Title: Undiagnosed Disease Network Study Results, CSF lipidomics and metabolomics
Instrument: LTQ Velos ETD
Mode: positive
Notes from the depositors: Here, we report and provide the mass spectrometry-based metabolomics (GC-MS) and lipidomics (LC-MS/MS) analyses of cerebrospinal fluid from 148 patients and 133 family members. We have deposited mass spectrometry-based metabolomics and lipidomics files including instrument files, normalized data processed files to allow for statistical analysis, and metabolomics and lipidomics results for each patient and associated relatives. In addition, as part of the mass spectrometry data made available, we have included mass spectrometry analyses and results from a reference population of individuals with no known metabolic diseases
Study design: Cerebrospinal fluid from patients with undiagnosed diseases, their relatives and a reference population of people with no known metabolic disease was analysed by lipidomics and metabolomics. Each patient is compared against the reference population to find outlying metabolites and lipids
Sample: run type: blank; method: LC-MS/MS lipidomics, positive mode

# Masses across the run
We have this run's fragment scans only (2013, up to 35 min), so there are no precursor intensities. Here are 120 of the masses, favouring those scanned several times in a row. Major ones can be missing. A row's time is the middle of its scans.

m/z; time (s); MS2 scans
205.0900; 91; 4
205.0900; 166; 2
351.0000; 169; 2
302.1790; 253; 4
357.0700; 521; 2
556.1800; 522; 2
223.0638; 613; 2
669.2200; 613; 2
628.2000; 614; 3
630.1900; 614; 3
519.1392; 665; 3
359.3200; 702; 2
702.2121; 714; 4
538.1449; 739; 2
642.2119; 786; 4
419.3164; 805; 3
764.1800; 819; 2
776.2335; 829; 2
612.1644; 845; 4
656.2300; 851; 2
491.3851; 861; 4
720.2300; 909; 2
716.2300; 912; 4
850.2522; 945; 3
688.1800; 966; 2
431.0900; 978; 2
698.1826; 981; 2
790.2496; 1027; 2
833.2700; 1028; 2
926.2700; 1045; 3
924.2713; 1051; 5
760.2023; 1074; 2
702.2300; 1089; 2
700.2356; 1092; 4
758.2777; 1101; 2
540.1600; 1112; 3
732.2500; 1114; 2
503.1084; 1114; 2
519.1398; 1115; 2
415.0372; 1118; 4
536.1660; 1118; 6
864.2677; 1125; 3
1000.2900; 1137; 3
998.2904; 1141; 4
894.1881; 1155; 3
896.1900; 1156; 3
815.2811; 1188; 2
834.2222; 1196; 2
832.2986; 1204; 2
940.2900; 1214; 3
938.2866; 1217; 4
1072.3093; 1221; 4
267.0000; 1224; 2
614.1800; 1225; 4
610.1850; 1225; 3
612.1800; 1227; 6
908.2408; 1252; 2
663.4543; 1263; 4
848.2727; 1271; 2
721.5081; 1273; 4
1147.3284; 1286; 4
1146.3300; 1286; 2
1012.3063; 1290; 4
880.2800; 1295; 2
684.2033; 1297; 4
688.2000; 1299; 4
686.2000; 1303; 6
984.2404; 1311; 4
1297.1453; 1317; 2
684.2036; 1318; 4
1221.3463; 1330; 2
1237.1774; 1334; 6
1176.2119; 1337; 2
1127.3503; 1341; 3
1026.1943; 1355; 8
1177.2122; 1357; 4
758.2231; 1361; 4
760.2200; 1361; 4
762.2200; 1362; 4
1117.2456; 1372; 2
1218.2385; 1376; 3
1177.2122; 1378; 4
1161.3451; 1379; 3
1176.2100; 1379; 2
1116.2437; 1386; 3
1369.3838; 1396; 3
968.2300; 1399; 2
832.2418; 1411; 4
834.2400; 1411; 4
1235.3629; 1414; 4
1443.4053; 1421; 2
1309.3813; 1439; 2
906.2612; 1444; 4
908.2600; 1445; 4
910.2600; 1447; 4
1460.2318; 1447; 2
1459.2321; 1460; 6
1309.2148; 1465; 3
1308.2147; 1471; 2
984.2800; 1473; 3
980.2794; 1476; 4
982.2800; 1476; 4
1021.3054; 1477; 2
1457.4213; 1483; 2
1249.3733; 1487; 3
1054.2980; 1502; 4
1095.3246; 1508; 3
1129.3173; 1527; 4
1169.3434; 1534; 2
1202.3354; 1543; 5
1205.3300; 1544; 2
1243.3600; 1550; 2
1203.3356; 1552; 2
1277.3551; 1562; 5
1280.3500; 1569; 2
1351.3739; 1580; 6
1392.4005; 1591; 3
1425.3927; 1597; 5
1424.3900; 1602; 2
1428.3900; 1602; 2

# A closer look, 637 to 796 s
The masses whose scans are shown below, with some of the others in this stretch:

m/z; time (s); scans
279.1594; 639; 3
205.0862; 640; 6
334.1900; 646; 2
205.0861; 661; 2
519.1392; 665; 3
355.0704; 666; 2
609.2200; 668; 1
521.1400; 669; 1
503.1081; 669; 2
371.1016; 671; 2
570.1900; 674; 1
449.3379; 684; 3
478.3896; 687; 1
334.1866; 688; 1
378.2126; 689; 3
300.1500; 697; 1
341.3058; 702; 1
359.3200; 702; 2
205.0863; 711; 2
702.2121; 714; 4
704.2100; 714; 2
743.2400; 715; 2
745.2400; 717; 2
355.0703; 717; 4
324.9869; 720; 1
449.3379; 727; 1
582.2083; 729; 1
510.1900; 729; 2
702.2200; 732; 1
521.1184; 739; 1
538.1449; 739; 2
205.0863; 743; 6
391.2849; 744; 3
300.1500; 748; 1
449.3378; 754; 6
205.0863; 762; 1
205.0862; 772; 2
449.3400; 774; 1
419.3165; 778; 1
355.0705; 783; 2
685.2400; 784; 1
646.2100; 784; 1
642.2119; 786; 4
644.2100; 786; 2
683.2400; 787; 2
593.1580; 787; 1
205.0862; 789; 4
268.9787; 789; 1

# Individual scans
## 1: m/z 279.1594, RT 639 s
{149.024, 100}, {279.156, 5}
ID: Ion C16H23O4+, likely [M+H]+ of C16H22O4; structure open. A better scan would help confirm this.
Peak formulas, by exact mass: 149.024: C8H5O3+
Structure candidates for C16H22O4 [M+H]+, most likely first: 27% Dibutyl phthalate, CCCCOC(=O)c1ccccc1C(=O)OCCCC; 7% Diisobutyl phthalate, CC(C)COC(=O)c1ccccc1C(=O)OCC(C)C; 6% Octyl hydrogen phthalate, CCCCCCCCOC(=O)c1ccccc1C(=O)O; 60% something else

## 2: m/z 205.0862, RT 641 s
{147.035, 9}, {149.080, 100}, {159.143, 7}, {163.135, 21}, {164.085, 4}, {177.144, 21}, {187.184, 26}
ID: Ion formula probably C12H13O3+. A better scan would help confirm this. Some main peaks are unassigned, so the spectrum may be mixed.

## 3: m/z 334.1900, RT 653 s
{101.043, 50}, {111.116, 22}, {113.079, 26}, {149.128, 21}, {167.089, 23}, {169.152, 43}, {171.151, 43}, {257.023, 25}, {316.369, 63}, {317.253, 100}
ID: Small ions: 149.128 C6H17N2O2+, 111.116 C8H15+.

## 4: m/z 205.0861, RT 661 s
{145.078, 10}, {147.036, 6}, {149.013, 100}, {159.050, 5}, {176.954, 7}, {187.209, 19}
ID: The ion is C12H13O3+. A better scan would help confirm this. Some main peaks are unassigned, so the spectrum may be mixed.

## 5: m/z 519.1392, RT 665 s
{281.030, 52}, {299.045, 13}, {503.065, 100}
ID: Likely siloxane background ion. A better scan would help confirm this.

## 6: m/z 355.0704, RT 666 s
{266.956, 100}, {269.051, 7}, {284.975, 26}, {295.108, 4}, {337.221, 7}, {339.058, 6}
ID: Likely inorganic or metal-containing ion. A better scan would help confirm this.

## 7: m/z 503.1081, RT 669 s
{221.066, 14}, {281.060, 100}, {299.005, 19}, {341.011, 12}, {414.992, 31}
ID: Likely siloxane background ion. A better scan would help confirm this.

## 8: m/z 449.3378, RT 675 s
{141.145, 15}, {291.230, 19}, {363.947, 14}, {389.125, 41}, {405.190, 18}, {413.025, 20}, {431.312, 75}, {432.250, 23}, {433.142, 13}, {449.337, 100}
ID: Ion formula probably C26H45N2O4+. A better scan would help confirm this. Some main peaks are unassigned, so the spectrum may be mixed.

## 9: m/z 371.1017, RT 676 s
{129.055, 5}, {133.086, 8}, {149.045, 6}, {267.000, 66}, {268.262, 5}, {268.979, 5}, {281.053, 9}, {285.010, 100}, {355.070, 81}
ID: Likely siloxane background ion. A better scan would help confirm this.

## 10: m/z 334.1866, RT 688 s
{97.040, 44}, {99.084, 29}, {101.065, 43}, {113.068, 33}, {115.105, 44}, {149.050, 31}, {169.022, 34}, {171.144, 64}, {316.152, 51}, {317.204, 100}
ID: Small ions: 97.040 C4H5N2O+.

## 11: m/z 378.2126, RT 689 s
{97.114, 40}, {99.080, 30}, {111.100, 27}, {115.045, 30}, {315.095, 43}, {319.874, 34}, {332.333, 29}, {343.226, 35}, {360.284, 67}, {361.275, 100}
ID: No annotation.

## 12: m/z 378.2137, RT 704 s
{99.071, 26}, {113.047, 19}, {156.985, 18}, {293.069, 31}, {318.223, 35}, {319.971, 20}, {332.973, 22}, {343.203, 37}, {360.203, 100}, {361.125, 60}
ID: Losses from the precursor: H2O to 360.203.

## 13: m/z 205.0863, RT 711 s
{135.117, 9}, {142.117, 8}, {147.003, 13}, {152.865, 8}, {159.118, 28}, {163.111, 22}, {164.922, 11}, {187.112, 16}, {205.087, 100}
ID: Ion formula probably C12H13O3+. A better scan would help confirm this.

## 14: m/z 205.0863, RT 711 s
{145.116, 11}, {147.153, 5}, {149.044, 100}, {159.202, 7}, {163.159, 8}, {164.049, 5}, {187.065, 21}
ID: Ion formula probably C12H13O3+. A better scan would help confirm this. Some main peaks are unassigned, so the spectrum may be mixed.

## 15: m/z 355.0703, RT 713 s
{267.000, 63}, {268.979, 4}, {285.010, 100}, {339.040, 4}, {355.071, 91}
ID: Likely siloxane background ion.

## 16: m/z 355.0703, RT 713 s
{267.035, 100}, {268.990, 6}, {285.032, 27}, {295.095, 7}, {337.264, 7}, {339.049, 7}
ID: Likely siloxane background ion. A better scan would help confirm this.

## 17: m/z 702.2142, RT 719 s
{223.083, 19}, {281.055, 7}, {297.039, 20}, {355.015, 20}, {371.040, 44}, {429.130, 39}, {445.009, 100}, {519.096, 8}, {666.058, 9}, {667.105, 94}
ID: Likely siloxane background ion. A better scan would help confirm this.

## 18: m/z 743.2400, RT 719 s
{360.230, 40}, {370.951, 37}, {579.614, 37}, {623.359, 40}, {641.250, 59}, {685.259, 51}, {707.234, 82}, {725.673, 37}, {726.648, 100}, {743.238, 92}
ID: Ion formula probably C33H43O19+. Some main peaks are unassigned, so the spectrum may be mixed.

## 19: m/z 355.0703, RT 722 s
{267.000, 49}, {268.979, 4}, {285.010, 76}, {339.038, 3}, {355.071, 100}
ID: Likely siloxane background ion.

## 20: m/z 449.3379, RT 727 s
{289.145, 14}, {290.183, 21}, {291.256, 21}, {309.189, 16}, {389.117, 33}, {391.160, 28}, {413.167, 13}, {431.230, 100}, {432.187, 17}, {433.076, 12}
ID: Ion formula probably C26H45N2O4+. A better scan would help confirm this. Some main peaks are unassigned, so the spectrum may be mixed.

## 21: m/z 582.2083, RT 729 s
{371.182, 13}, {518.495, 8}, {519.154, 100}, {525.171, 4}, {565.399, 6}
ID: Likely siloxane background ion. A better scan would help confirm this.

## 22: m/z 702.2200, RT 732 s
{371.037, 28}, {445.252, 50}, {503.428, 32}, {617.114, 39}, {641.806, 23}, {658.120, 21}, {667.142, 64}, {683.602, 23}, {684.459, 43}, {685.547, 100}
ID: Likely siloxane background ion. A better scan would help confirm this.

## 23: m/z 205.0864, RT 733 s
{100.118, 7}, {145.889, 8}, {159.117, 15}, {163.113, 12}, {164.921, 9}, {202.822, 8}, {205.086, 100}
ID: Ion formula probably C12H13O3+. A better scan would help confirm this.

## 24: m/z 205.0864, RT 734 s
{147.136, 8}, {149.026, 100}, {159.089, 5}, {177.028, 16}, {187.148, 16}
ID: Ion formula probably C12H13O3+. A better scan would help confirm this. Some main peaks are unassigned, so the spectrum may be mixed.

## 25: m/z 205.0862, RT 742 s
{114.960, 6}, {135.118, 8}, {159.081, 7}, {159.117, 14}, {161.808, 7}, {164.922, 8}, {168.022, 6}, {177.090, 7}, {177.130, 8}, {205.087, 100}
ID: Ion formula probably C12H13O3+.

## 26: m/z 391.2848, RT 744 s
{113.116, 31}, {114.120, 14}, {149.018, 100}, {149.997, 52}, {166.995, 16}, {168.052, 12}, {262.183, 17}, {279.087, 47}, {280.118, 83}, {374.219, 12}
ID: Ion formula probably C24H39O4+. A better scan would help confirm this. Some main peaks are unassigned, so the spectrum may be mixed.

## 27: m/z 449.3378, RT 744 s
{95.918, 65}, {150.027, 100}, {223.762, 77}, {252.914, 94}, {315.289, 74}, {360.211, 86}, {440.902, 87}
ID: Ion formula probably C26H45N2O4+. A better scan would help confirm this.

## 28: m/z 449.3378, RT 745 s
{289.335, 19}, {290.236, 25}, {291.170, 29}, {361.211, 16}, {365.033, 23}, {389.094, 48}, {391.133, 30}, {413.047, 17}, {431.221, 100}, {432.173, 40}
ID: Ion formula probably C26H45N2O4+. A better scan would help confirm this. Some main peaks are unassigned, so the spectrum may be mixed.

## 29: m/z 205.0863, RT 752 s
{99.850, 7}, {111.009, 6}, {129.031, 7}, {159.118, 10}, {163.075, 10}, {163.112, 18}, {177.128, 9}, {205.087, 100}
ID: Ion formula probably C12H13O3+. A better scan would help confirm this.

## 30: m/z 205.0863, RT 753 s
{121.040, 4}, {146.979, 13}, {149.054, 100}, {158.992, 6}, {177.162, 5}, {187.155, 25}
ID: Ion formula probably C12H13O3+. A better scan would help confirm this. Some main peaks are unassigned, so the spectrum may be mixed.

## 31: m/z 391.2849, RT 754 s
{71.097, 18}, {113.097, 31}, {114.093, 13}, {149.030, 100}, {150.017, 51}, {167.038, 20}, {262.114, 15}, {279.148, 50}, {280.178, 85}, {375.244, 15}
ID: Ion formula probably C24H39O4+. A better scan would help confirm this. Some main peaks are unassigned, so the spectrum may be mixed.

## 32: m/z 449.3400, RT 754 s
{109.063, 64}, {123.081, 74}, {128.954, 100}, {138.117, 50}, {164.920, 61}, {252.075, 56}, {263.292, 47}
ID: Ion formula probably C26H45N2O4+. A better scan would help confirm this.

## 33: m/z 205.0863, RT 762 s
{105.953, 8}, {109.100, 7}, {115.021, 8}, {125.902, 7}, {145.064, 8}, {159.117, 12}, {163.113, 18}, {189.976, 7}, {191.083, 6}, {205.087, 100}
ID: Ion formula probably C12H13O3+. A better scan would help confirm this.

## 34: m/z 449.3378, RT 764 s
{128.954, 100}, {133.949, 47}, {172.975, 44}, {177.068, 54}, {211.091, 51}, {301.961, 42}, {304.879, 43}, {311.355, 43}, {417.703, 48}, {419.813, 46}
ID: Ion formula probably C26H45N2O4+. A better scan would help confirm this.

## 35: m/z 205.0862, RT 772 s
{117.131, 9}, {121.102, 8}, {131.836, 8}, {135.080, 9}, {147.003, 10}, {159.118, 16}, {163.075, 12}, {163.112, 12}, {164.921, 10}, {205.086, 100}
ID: Ion formula probably C12H13O3+. A better scan would help confirm this.

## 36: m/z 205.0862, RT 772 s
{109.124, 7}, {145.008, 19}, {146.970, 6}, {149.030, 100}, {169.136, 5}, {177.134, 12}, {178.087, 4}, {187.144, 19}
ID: The ion is C12H13O3+. A better scan would help confirm this. Some main peaks are unassigned, so the spectrum may be mixed.

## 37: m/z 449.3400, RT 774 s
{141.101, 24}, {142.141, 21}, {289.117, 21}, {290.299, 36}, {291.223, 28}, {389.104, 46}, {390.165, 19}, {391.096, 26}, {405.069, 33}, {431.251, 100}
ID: Ion formula probably C26H45N2O4+. A better scan would help confirm this. Some main peaks are unassigned, so the spectrum may be mixed.

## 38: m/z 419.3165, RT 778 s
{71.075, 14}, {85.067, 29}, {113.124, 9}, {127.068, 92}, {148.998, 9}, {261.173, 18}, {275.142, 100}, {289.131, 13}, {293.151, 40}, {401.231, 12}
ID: The ion is C26H43O4+. A better scan would help confirm this. Some main peaks are unassigned, so the spectrum may be mixed.

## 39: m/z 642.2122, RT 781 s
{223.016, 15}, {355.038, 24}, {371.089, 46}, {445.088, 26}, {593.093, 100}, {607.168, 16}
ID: Likely siloxane background ion. A better scan would help confirm this.

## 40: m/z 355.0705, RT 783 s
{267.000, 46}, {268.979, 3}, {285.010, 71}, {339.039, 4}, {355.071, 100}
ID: Likely siloxane background ion.

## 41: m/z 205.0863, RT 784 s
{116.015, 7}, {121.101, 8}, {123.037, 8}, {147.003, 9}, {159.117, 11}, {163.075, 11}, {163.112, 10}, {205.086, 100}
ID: Ion formula probably C12H13O3+. A better scan would help confirm this.

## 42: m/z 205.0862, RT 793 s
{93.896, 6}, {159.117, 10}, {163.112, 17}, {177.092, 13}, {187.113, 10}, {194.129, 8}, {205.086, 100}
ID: Ion formula probably C12H13O3+. A better scan would help confirm this.

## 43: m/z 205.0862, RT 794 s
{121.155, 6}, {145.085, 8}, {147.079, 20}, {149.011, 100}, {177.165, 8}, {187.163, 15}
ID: Ion formula probably C12H13O3+. A better scan would help confirm this. Some main peaks are unassigned, so the spectrum may be mixed.

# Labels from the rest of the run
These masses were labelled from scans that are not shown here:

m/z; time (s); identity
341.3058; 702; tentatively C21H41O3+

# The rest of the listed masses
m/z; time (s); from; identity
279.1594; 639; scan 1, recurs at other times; probably C16H22O4 [M+H]+ (perhaps background, or a peak's tail)
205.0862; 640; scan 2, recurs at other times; tentatively C12H13O3+ (the spectrum may be mixed) (perhaps background, or a peak's tail)
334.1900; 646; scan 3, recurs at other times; no label (perhaps background, or a peak's tail)
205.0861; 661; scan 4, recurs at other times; probably C12H13O3+ (the spectrum may be mixed) (perhaps background, or a peak's tail)
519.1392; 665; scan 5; probably a siloxane background ion
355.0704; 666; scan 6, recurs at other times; probably an inorganic or metal-containing ion (perhaps background, or a peak's tail)
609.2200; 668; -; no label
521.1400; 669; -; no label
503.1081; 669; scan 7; probably a siloxane background ion
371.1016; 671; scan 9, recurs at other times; probably a siloxane background ion (perhaps background, or a peak's tail)
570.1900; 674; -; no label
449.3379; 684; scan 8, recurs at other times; tentatively C26H45N2O4+ (the spectrum may be mixed) (perhaps background, or a peak's tail)
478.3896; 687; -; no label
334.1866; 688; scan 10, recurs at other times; no label (perhaps background, or a peak's tail)
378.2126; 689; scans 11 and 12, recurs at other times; no label (perhaps background, or a peak's tail)
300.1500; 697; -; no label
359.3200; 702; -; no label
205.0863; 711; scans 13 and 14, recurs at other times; tentatively C12H13O3+ (perhaps background, or a peak's tail)
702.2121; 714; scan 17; probably a siloxane background ion
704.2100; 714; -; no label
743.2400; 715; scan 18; tentatively C33H43O19+ (the spectrum may be mixed)
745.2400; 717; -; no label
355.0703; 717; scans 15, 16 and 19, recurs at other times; probably a siloxane background ion (perhaps background, or a peak's tail)
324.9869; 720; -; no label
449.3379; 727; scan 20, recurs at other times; tentatively C26H45N2O4+ (the spectrum may be mixed) (perhaps background, or a peak's tail)
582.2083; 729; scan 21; probably a siloxane background ion
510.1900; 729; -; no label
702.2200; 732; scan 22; probably a siloxane background ion
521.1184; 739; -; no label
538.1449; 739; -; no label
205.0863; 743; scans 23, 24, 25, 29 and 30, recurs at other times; tentatively C12H13O3+ (perhaps background, or a peak's tail)
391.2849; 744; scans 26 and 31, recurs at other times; tentatively C24H39O4+ (the spectrum may be mixed) (perhaps background, or a peak's tail)
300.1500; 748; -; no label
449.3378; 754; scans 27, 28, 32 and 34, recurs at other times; tentatively C26H45N2O4+ (perhaps background, or a peak's tail)
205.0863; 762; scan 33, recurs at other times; tentatively C12H13O3+ (perhaps background, or a peak's tail)
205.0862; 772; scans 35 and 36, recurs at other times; tentatively C12H13O3+ (perhaps background, or a peak's tail)
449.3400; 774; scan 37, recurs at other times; tentatively C26H45N2O4+ (the spectrum may be mixed) (perhaps background, or a peak's tail)
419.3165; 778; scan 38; probably C26H43O4+ (the spectrum may be mixed)
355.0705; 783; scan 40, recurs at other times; probably a siloxane background ion (perhaps background, or a peak's tail)
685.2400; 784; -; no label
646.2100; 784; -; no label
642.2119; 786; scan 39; probably a siloxane background ion
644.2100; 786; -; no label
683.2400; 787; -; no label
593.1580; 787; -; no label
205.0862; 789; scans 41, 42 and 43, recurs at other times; tentatively C12H13O3+ (perhaps background, or a peak's tail)
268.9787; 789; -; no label